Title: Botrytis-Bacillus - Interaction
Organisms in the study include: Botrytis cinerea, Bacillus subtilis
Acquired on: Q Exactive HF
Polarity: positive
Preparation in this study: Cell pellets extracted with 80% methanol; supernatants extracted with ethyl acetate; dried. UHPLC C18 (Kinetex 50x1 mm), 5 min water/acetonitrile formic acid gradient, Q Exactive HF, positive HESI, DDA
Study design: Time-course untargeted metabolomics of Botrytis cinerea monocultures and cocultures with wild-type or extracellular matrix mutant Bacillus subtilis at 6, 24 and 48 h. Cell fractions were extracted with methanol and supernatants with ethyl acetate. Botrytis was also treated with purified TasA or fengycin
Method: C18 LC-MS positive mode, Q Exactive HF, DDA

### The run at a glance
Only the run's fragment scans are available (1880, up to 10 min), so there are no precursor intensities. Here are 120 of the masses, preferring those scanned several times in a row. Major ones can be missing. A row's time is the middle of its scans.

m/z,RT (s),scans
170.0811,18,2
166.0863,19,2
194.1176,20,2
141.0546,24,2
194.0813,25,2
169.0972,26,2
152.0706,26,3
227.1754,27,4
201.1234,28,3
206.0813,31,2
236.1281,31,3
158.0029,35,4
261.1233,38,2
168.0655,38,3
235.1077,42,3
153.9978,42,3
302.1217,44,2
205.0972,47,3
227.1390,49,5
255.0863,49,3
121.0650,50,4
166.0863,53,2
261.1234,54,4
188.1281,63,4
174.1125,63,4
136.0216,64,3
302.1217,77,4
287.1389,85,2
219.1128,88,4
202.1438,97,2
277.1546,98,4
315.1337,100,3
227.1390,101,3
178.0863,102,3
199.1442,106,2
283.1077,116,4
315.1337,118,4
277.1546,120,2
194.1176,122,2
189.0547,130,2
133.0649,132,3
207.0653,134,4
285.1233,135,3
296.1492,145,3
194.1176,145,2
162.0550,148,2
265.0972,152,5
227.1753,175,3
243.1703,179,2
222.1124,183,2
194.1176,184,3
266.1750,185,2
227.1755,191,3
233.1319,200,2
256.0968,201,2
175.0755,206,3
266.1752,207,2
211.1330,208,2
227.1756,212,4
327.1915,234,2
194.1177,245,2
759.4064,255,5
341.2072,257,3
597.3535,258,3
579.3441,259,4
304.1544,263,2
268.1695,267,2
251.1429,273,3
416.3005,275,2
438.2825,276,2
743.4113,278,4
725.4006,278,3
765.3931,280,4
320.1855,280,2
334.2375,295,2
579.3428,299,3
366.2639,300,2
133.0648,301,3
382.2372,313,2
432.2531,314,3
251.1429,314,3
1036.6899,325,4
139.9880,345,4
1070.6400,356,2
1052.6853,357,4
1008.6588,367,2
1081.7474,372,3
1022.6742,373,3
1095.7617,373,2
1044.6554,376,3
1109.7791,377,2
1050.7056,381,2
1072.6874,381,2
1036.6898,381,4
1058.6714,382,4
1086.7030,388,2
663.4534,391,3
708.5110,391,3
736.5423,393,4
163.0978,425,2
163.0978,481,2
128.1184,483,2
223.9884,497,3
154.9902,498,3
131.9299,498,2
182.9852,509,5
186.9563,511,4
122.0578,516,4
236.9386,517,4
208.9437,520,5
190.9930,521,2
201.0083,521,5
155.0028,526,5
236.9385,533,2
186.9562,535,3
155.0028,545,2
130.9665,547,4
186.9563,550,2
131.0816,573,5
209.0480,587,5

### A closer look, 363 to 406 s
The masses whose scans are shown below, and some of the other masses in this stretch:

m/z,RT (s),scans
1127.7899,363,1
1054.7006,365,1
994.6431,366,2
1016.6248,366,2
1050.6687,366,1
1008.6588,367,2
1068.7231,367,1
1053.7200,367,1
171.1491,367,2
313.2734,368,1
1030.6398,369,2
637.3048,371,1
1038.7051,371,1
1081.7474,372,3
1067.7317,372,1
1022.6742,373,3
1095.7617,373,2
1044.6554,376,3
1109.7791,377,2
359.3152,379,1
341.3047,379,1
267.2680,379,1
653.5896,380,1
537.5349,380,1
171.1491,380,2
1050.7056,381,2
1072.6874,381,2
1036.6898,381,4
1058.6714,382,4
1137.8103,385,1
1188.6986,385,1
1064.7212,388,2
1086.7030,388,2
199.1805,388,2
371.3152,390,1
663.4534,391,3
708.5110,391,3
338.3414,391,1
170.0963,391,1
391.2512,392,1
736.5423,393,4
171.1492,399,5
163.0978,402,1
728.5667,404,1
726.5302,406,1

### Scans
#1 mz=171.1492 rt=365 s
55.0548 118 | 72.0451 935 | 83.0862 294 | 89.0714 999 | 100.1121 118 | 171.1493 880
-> C9H19N2O+; most likely C9H18N2O as [M+H]+. No structure assigned.
Possible structures for C9H18N2O [M+H]+ (probability):
3-Cyclohexyl-1,1-dimethylurea, CN(C)C(=O)NC1CCCCC1 0.28
not listed 0.72
Peak formulas, by exact mass:
55.0548: C4H7+
72.0451: C3H6NO+
83.0862: C6H11+
89.0714: C3H9N2O+
100.1121: C6H14N+
171.1493: precursor

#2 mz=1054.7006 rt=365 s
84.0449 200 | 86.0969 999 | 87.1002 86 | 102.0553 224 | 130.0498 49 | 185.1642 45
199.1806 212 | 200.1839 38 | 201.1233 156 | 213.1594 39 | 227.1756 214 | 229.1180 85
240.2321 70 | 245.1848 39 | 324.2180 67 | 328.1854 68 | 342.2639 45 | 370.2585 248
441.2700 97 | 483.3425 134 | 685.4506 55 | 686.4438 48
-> The ion is C53H96N7O14+.
Peak formulas, by exact mass:
84.0449: C4H6NO+
86.0969: C5H12N+
102.0553: C4H8NO2+
130.0498: C5H8NO3+
199.1806: C11H23N2O+
201.1233: C9H17N2O3+
227.1756: C12H23N2O2+
229.1180: C10H17N2O4+
240.2321: C15H30NO+
342.2639: C19H36NO4+
441.2700: C20H41O10+
686.4438: C31H64N3O13+

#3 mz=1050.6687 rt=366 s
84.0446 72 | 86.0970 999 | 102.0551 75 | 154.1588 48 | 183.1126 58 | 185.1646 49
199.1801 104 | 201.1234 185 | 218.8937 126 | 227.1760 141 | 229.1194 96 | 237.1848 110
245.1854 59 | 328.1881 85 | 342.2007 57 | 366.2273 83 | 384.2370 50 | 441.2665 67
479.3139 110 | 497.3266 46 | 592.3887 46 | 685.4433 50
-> Level 3: related to the [M+H]+ ion of Surfactin A, CC(C)CCCCCCCC1CC(=O)NC(CCC(=O)O)C(=O)NC(CC(C)C)C(=O)NC(CC(C)C)C(=O)NC(C(C)C)C(=O)NC(CC(=O)O)C(=O)NC(CC(C)C)C(=O)NC(CC(C)C)C(=O)O1, with +C2H2O (+42.0106 Da). 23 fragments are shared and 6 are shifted. Formula C53H91N7O14, [M+H]+. The link is tentative.
Peak formulas, by exact mass:
84.0446: C4H6NO+
86.0970: C5H12N+
102.0551: C4H8NO2+
154.1588: C10H20N+
183.1126: C9H15N2O2+
185.1646: C10H21N2O+
199.1801: C11H23N2O+
201.1234: C9H17N2O3+
227.1760: C12H23N2O2+
237.1848: C15H25O2+
497.3266: C31H45O5+

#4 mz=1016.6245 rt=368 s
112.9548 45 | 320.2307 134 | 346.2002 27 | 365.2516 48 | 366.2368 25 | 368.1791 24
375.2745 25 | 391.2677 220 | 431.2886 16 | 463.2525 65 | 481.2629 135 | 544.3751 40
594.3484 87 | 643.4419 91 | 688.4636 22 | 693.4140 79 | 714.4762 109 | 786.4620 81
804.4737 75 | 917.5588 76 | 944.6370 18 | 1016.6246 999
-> C50H87N7NaO13+; most likely C50H87N7O13 as [M+Na]+. No structure assigned.
Possible structures for C50H87N7O13 [M+Na]+ (probability):
CC(C)CCCCCCCC1CC(=O)NC(CCC(=O)O)C(=O)NC(CC(C)C)C(=O)NC(CC(C)C)C(=O)NC(C(C)C)C(=O)NC(CC(=O)O)C(=O)NC(CC(C)C)C(=O)NC(C(C)C)C(=O)O1 0.43
CCC(C)CCCCCCC1CC(=O)NC(CCC(=O)O)C(=O)NC(CC(C)C)C(=O)NC(CC(C)C)C(=O)NC(C(C)C)C(=O)NC(CC(=O)O)C(=O)NC(CC(C)C)C(=O)NC(C(C)C)C(=O)O1 0.06
not listed 0.51
Peak formulas, by exact mass:
365.2516: C14H33N6O5+
366.2368: C17H33N3NaO4+
1016.6246: precursor

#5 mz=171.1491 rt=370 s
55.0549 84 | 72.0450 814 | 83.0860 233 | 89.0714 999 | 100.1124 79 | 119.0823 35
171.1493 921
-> C9H19N2O+; most likely C9H18N2O as [M+H]+. No structure assigned.
Possible structures for C9H18N2O [M+H]+ (probability):
3-Cyclohexyl-1,1-dimethylurea, CN(C)C(=O)NC1CCCCC1 0.28
not listed 0.72
Peak formulas, by exact mass:
55.0549: C4H7+
72.0450: C3H6NO+
83.0860: C6H11+
89.0714: C3H9N2O+
100.1124: C6H14N+
171.1493: precursor

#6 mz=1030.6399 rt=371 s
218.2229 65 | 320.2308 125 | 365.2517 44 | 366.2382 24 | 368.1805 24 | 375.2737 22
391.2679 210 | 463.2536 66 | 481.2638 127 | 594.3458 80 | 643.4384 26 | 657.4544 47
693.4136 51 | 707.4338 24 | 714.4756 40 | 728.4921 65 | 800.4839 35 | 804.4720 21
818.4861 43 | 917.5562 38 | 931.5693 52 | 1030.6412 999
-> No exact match. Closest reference: Surfactin B, CC(C)CCCCCCCCC1CC(=O)NC(CCC(=O)O)C(=O)NC(CC(C)C)C(=O)NC(CC(C)C)C(=O)NC(C(C)C)C(=O)NC(CC(=O)O)C(=O)NC(CC(C)C)C(=O)NC(CC(C)C)C(=O)O1 ([M+Na]+ 1044.6567), shifted by -14.0157 (-CH2). (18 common, 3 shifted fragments) Likely C51H89N7O13, observed as [M+Na]+. Suggests one CH2 fewer (demethylated form or lower homolog). The formula is firmer than the structure.
Peak formulas, by exact mass:
365.2517: C14H33N6O5+
375.2737: C19H36N4NaO2+
917.5562: C45H78N6NaO12+
1030.6412: precursor

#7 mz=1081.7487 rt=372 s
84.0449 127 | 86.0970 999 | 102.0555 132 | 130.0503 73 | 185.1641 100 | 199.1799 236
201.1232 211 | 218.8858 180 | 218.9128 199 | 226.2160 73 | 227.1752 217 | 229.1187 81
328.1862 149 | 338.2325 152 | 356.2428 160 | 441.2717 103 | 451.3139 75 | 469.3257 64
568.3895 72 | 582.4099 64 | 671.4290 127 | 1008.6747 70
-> C55H101N8O13+; most likely C55H97N7O13 as [M+NH4]+. No structure assigned.
Peak formulas, by exact mass:
84.0449: C4H6NO+
86.0970: C5H12N+
102.0555: C4H8NO2+
130.0503: C5H8NO3+
201.1232: C9H17N2O3+
227.1752: C12H23N2O2+
229.1187: C10H17N2O4+
328.1862: C13H24N6O4+•
338.2325: C19H32NO4+
356.2428: C17H32N4O4+•
469.3257: C21H41N8O4+
671.4290: C38H59N2O8+

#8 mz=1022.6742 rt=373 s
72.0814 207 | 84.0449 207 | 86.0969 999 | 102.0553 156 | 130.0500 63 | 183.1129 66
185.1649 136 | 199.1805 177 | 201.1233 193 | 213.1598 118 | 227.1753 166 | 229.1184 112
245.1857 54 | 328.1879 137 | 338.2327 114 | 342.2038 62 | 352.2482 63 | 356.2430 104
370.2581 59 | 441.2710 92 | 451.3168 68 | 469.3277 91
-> C52H92N7O13+; most likely C52H91N7O13 as [M+H]+. No structure assigned.
Possible structures for C52H91N7O13 [M+H]+ (probability):
CC(C)CCCCCCCCCC1CC(=O)NC(CCC(=O)O)C(=O)NC(CC(C)C)C(=O)NC(CC(C)C)C(=O)NC(C(C)C)C(=O)NC(CC(=O)O)C(=O)NC(CC(C)C)C(=O)NC(C(C)C)C(=O)O1 0.44
CCC(C)CCCCCCCCC1CC(=O)NC(CCC(=O)O)C(=O)NC(CC(C)C)C(=O)NC(CC(C)C)C(=O)NC(C(C)C)C(=O)NC(CC(=O)O)C(=O)NC(CC(C)C)C(=O)NC(C(C)C)C(=O)O1 0.12
CCCCCCCCCCCCCC1OC(=O)C(CC(C)C)NC(=O)C(CC(C)C)NC(=O)C(CC(=O)O)NC(=O)C(C(C)C)NC(=O)C(CC(C)C)NC(=O)C(C(C)C)NC(=O)C(CCC(=O)O)NC1=O 0.04
not listed 0.40
Peak formulas, by exact mass:
72.0814: C4H10N+
84.0449: C4H6NO+
86.0969: C5H12N+
102.0553: C4H8NO2+
130.0500: C5H8NO3+
183.1129: C9H15N2O2+
185.1649: C10H21N2O+
199.1805: C11H23N2O+
201.1233: C9H17N2O3+
213.1598: C11H21N2O2+
227.1753: C12H23N2O2+
229.1184: C10H17N2O4+
245.1857: C12H25N2O3+
338.2327: C19H32NO4+
352.2482: C20H34NO4+
356.2430: C19H34NO5+
451.3168: C25H43N2O5+
469.3277: C25H45N2O6+

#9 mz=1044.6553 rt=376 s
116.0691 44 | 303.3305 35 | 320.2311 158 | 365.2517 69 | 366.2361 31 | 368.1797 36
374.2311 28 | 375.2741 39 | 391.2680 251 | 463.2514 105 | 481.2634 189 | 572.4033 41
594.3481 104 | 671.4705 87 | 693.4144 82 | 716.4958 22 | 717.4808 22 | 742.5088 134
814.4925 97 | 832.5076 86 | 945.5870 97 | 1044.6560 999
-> Appears at about the same time as scan 8, and the two masses fit one molecule, C52H91N7O13, as [M+H]+ there and [M+Na]+ here. That would make the ion C52H91N7NaO13+.
Peak formulas, by exact mass:
320.2311: C16H31N3NaO2+
365.2517: C14H33N6O5+
368.1797: C15H27N3NaO6+
1044.6560: precursor

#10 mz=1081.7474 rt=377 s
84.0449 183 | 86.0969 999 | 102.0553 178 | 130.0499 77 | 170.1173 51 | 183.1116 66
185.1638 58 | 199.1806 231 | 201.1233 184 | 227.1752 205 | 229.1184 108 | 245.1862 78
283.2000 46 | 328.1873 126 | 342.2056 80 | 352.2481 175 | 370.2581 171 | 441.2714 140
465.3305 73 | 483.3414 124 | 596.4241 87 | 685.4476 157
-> C55H101N8O13+; most likely C55H97N7O13 as [M+NH4]+. No structure assigned. Likely class: Peptidomimetics.
Peak formulas, by exact mass:
84.0449: C4H6NO+
86.0969: C5H12N+
102.0553: C4H8NO2+
130.0499: C5H8NO3+
170.1173: C9H16NO2+
199.1806: C11H23N2O+
201.1233: C9H17N2O3+
227.1752: C12H23N2O2+
229.1184: C10H17N2O4+
245.1862: C12H25N2O3+
283.2000: C11H23N8O+
328.1873: C15H26N3O5+
352.2481: C20H34NO4+
370.2581: C18H34N4O4+•
483.3414: C22H43N8O4+
596.4241: C27H58N5O9+

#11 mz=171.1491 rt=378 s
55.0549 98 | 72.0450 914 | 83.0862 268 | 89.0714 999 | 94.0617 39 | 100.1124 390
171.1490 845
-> C9H19N2O+; most likely C9H18N2O as [M+H]+. No structure assigned.
Peak formulas, by exact mass:
55.0549: C4H7+
72.0450: C3H6NO+
83.0862: C6H11+
89.0714: C3H9N2O+
100.1124: C6H14N+
171.1490: precursor

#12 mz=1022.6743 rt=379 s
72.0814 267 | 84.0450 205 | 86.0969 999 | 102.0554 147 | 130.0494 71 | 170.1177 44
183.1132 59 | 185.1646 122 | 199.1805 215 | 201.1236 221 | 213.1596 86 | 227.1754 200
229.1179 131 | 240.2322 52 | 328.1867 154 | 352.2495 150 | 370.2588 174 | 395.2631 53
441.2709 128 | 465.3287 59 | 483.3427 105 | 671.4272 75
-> C52H92N7O13+; most likely C52H91N7O13 as [M+H]+. No structure assigned.
Possible structures for C52H91N7O13 [M+H]+ (probability):
CC(C)CCCCCCCCCC1CC(=O)NC(CCC(=O)O)C(=O)NC(CC(C)C)C(=O)NC(CC(C)C)C(=O)NC(C(C)C)C(=O)NC(CC(=O)O)C(=O)NC(CC(C)C)C(=O)NC(C(C)C)C(=O)O1 0.44
CCC(C)CCCCCCCCC1CC(=O)NC(CCC(=O)O)C(=O)NC(CC(C)C)C(=O)NC(CC(C)C)C(=O)NC(C(C)C)C(=O)NC(CC(=O)O)C(=O)NC(CC(C)C)C(=O)NC(C(C)C)C(=O)O1 0.12
CCCCCCCCCCCCCC1OC(=O)C(CC(C)C)NC(=O)C(CC(C)C)NC(=O)C(CC(=O)O)NC(=O)C(C(C)C)NC(=O)C(CC(C)C)NC(=O)C(C(C)C)NC(=O)C(CCC(=O)O)NC1=O 0.04
not listed 0.40
Peak formulas, by exact mass:
72.0814: C4H10N+
84.0450: C4H6NO+
86.0969: C5H12N+
102.0554: C4H8NO2+
130.0494: C5H8NO3+
170.1177: C9H16NO2+
183.1132: C9H15N2O2+
185.1646: C10H21N2O+
199.1805: C11H23N2O+
201.1236: C9H17N2O3+
213.1596: C11H21N2O2+
227.1754: C12H23N2O2+
229.1179: C10H17N2O4+
240.2322: C15H30NO+
328.1867: C15H26N3O5+
370.2588: C20H36NO5+
671.4272: C38H59N2O8+

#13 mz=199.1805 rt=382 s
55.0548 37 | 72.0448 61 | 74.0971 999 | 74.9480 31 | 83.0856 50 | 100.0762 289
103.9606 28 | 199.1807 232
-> The ion is C11H23N2O+. Possibly formed in the source.
Peak formulas, by exact mass:
72.0448: C3H6NO+
74.0971: C4H12N+
83.0856: C6H11+
100.0762: C5H10NO+
199.1807: precursor

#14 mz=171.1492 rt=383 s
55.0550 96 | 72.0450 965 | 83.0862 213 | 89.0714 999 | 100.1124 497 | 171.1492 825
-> C9H19N2O+; most likely C9H18N2O as [M+H]+. No structure assigned.
Peak formulas, by exact mass:
55.0550: C4H7+
72.0450: C3H6NO+
83.0862: C6H11+
89.0714: C3H9N2O+
100.1124: C6H14N+
171.1492: precursor

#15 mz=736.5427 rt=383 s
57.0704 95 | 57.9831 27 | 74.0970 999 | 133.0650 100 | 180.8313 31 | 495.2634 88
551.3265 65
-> Ion formula probably C51H71NNaO+. A better scan would help confirm this.
Peak formulas, by exact mass:
57.0704: C4H9+
74.0970: C4H12N+
133.0650: C9H9O+

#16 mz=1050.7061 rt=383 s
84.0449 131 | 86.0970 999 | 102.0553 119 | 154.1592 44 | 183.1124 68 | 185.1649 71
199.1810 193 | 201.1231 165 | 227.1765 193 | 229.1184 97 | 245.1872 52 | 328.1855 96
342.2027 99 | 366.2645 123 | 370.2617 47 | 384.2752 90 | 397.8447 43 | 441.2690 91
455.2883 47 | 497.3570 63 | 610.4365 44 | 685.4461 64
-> C54H96N7O13+; most likely C54H95N7O13 as [M+H]+. No structure assigned.
Possible structures for C54H95N7O13 [M+H]+ (probability):
CC(C)CCCCCCCCCC1CC(=O)NC(CCC(=O)O)C(=O)NC(CC(C)C)C(=O)NC(CC(C)C)C(=O)NC(CC(C)C)C(=O)NC(CC(=O)O)C(=O)NC(CC(C)C)C(=O)NC(CC(C)C)C(=O)O1 (in silico) 0.19
[Ile4,7]Surfactin, CCCCCCCCCCCCC1CC(=O)NC(CCC(=O)O)C(=O)NC(CC(C)C)C(=O)NC(CC(C)C)C(=O)NC(C(C)CC)C(=O)NC(CC(=O)O)C(=O)NC(CC(C)C)C(=O)NC(C(C)CC)C(=O)O1 0.03
not listed 0.78
Peak formulas, by exact mass:
84.0449: C4H6NO+
86.0970: C5H12N+
102.0553: C4H8NO2+
154.1592: C10H20N+
183.1124: C9H15N2O2+
185.1649: C10H21N2O+
199.1810: C11H23N2O+
201.1231: C9H17N2O3+
227.1765: C12H23N2O2+
229.1184: C10H17N2O4+
245.1872: C12H25N2O3+
342.2027: C16H28N3O5+
366.2645: C21H36NO4+
370.2617: C21H32N5O+
384.2752: C21H38NO5+
455.2883: C22H39N4O6+

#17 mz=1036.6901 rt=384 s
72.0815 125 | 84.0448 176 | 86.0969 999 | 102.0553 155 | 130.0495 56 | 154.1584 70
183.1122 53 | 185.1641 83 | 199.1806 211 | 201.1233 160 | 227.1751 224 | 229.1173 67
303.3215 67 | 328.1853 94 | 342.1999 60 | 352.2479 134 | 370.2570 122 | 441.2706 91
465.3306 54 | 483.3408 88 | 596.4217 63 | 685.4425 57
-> C53H94N7O13+; most likely C53H93N7O13 as [M+H]+. No structure assigned.
Peak formulas, by exact mass:
72.0815: C4H10N+
84.0448: C4H6NO+
86.0969: C5H12N+
102.0553: C4H8NO2+
130.0495: C5H8NO3+
154.1584: C10H20N+
199.1806: C11H23N2O+
201.1233: C9H17N2O3+
227.1751: C12H23N2O2+
342.1999: C11H28N5O7+
352.2479: C18H32N4O3+•
370.2570: C16H32N7O3+
483.3408: C21H47N4O8+

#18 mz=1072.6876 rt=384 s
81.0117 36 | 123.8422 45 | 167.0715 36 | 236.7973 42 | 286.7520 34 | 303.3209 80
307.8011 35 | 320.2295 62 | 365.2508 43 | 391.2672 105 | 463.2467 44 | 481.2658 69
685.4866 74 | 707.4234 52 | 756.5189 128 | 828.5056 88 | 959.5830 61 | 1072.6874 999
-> Appears at about the same time as scan 16, and the two masses fit one molecule, C54H95N7O13, as [M+H]+ there and [M+Na]+ here. So this ion is probably C54H95N7NaO13+.
Possible structures for C54H95N7O13 [M+Na]+ (probability):
Surfactin D, CC(C)CCCCCCCCCCC1CC(=O)NC(CCC(=O)O)C(=O)NC(CC(C)C)C(=O)NC(CC(C)C)C(=O)NC(C(C)C)C(=O)NC(CC(=O)O)C(=O)NC(CC(C)C)C(=O)NC(CC(C)C)C(=O)O1 0.16
not listed 0.84
Peak formulas, by exact mass:
167.0715: C9H11O3+
320.2295: C13H30N5O4+
365.2508: C14H33N6O5+
391.2672: C16H35N6O5+
828.5056: C37H71N7NaO12+
1072.6874: precursor

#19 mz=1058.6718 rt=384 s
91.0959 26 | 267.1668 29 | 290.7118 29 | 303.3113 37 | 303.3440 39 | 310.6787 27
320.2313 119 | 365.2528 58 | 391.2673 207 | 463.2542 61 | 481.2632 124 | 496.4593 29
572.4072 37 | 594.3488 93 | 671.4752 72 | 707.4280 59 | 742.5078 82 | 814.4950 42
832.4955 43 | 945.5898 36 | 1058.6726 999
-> Appears at about the same time as scan 17, and the two masses fit one molecule, C53H93N7O13, as [M+H]+ there and [M+Na]+ here. The ion is then C53H93N7NaO13+.
Peak formulas, by exact mass:
267.1668: C9H23N4O5+
320.2313: C16H31N3NaO2+
365.2528: C17H34N4NaO3+
391.2673: C16H35N6O5+
496.4593: C28H58N5O2+
1058.6726: precursor

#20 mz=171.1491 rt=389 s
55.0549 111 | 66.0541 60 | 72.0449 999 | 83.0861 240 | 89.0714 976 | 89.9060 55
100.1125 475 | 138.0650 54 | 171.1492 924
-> C9H19N2O+; most likely C9H18N2O as [M+H]+. No structure assigned.
Peak formulas, by exact mass:
55.0549: C4H7+
72.0449: C3H6NO+
83.0861: C6H11+
89.0714: C3H9N2O+
100.1125: C6H14N+
171.1492: precursor

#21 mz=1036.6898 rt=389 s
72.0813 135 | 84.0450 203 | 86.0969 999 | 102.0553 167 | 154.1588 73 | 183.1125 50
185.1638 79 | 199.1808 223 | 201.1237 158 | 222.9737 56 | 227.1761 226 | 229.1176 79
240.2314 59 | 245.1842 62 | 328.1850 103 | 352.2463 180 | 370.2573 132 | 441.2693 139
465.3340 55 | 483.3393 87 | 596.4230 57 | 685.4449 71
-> C53H94N7O13+; most likely C53H93N7O13 as [M+H]+. No structure assigned.
Peak formulas, by exact mass:
72.0813: C4H10N+
84.0450: C4H6NO+
86.0969: C5H12N+
102.0553: C4H8NO2+
154.1588: C10H20N+
183.1125: C9H15N2O2+
199.1808: C11H23N2O+
201.1237: C9H17N2O3+
227.1761: C12H23N2O2+
352.2463: C16H30N7O2+
370.2573: C16H32N7O3+
596.4230: C27H58N5O9+
685.4449: C39H61N2O8+

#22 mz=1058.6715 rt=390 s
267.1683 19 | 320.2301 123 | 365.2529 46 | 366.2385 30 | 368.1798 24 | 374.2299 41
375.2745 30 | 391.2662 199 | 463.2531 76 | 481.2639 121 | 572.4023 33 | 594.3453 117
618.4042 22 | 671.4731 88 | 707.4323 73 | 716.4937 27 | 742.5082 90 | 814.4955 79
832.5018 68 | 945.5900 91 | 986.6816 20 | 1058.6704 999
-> Elutes with scan 17, and together they fit one molecule, C53H93N7O13, as [M+H]+ there and [M+Na]+ here. That would make the ion C53H93N7NaO13+.
Peak formulas, by exact mass:
267.1683: C12H24N2NaO3+
320.2301: C13H30N5O4+
365.2529: C17H34N4NaO3+
368.1798: C15H27N3NaO6+
391.2662: C16H35N6O5+
618.4042: C24H56N7O11+
832.5018: C36H71N7NaO13+
1058.6704: precursor

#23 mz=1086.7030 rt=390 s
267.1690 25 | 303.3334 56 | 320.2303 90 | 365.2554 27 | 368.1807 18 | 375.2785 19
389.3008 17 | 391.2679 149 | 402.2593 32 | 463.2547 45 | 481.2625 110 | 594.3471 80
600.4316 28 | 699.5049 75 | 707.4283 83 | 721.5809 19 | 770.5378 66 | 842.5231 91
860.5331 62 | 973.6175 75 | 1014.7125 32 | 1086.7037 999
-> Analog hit: Surfactin B | CC(C)CCCCCCCCC1CC(=O)NC(CCC(=O)O)C(=O)NC(CC(C)C)C(=O)NC(CC(C)C)C(=O)NC(C(C)C)C(=O)NC(CC(=O)O)C(=O)NC(CC(C)C)C(=O)NC(CC(C)C)C(=O)O1 | [M+Na]+ | delta +42.0470 | +C3H6. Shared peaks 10, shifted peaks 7. Likely C55H97N7O13, observed as [M+Na]+. Suggests C3H6 more (longer chain). The formula is firmer than the structure.
Peak formulas, by exact mass:
267.1690: C12H24N2NaO3+
320.2303: C13H30N5O4+
365.2554: C19H33N4O3+
375.2785: C24H36N2Na+
860.5331: C38H75N7NaO13+
1086.7037: precursor

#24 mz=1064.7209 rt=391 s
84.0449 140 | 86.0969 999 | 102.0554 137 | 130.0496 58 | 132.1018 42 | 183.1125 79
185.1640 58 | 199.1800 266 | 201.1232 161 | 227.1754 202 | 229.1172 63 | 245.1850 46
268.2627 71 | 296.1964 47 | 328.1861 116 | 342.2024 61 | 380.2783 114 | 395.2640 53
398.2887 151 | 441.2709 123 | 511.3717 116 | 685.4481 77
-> Comes out with scan 23, and together they fit one molecule, C55H97N7O13, as [M+Na]+ there and [M+H]+ here. The ion is then C55H98N7O13+.
Peak formulas, by exact mass:
84.0449: C4H6NO+
86.0969: C5H12N+
102.0554: C4H8NO2+
130.0496: C5H8NO3+
132.1018: C6H14NO2+
183.1125: C9H15N2O2+
199.1800: C11H23N2O+
201.1232: C9H17N2O3+
227.1754: C12H23N2O2+
328.1861: C13H24N6O4+•
342.2024: C16H28N3O5+
380.2783: C18H34N7O2+
395.2640: C19H39O8+
398.2887: C18H36N7O3+
511.3717: C23H51N4O8+

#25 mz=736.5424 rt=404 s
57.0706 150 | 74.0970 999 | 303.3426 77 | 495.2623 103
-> Ion formula probably C51H71NNaO+. A better scan would help confirm this.
Peak formulas, by exact mass:
57.0706: C4H9+
74.0970: C4H12N+

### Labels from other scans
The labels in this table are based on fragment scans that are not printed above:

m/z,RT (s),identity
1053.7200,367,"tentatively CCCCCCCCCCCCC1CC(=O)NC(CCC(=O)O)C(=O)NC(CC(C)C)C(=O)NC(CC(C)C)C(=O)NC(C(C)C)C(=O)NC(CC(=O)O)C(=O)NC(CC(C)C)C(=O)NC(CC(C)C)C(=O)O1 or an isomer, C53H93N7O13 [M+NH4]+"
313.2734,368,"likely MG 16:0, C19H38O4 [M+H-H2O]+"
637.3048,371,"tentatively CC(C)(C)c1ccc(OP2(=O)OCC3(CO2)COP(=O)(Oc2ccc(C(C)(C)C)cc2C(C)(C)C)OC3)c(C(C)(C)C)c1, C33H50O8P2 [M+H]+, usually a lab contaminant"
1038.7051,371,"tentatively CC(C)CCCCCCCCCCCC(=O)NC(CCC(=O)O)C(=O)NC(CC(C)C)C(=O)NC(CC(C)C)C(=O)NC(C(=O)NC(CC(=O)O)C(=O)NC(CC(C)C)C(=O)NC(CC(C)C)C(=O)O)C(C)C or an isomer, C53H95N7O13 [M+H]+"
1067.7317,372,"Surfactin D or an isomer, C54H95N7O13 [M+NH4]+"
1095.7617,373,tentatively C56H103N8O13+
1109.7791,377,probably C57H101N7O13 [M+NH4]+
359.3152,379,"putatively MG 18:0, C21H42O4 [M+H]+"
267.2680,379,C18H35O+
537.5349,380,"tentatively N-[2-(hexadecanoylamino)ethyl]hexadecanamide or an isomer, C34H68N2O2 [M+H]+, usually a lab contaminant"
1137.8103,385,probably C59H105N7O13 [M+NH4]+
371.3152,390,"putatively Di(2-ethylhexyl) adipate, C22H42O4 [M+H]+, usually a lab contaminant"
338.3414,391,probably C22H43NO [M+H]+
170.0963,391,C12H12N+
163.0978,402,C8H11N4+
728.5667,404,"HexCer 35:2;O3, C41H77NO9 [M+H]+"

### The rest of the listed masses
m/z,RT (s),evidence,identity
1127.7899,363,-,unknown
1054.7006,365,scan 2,C53H96N7O14+
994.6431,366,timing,probably [M+H]+ of the molecule that gives 1016.6248 (C50H87N7O13)
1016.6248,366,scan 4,probably C50H87N7O13 [M+Na]+
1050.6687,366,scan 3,probably C53H91N7O14 [M+H]+
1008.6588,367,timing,probably [M+H]+ of the molecule that gives 1030.6398 (C51H89N7O13)
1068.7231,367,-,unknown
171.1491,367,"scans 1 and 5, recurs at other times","probably C9H18N2O [M+H]+ (perhaps background, or a peak's tail)"
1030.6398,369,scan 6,probably C51H89N7O13 [M+Na]+
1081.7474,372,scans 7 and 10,probably C55H97N7O13 [M+NH4]+
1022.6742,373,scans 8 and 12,probably C52H91N7O13 [M+H]+
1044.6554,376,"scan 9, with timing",probably [M+Na]+ of the molecule that gives 1022.6742 (C52H91N7O13)
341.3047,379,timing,probably [M+H-H2O]+ of the molecule that gives 359.3152 (putatively MG 18:0)
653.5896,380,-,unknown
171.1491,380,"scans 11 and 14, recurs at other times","probably C9H18N2O [M+H]+ (perhaps background, or a peak's tail)"
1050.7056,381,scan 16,probably C54H95N7O13 [M+H]+
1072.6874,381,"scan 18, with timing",probably [M+Na]+ of the molecule that gives 1050.7056 (C54H95N7O13)
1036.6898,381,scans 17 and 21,probably C53H93N7O13 [M+H]+
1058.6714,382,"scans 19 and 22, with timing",probably [M+Na]+ of the molecule that gives 1036.6898 (C53H93N7O13)
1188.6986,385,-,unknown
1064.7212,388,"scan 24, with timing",probably [M+H]+ of the molecule that gives 1086.7030 (C55H97N7O13)
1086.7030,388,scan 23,probably C55H97N7O13 [M+Na]+
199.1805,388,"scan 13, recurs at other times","C11H23N2O+ (perhaps background, or a peak's tail)"
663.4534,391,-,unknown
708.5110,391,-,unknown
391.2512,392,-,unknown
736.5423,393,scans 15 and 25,tentatively C51H71NNaO+
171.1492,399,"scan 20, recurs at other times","probably C9H18N2O [M+H]+ (perhaps background, or a peak's tail)"
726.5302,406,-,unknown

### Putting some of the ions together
- At 366 s, 2 masses probably come from one molecule, C50H87N7O13: 1016.6248 [M+Na]+ and 994.6431 [M+H]+.
- At 369 s, 2 masses probably come from one molecule, C51H89N7O13: 1030.6398 [M+Na]+ and 1008.6588 [M+H]+.
- At 373 s, 2 masses probably come from one molecule, C52H91N7O13: 1022.6742 [M+H]+ and 1044.6554 [M+Na]+.
- At 379 s, 2 masses probably come from one molecule, putatively MG 18:0 (C21H42O4): 359.3152 [M+H]+ and 341.3047 [M+H-H2O]+.
- At 381 s, 2 masses probably come from one molecule, C54H95N7O13: 1050.7056 [M+H]+ and 1072.6874 [M+Na]+.
- At 381 s, 2 masses probably come from one molecule, C53H93N7O13: 1036.6898 [M+H]+ and 1058.6714 [M+Na]+.
- At 388 s, 2 masses probably come from one molecule, C55H97N7O13: 1086.7030 [M+Na]+ and 1064.7212 [M+H]+.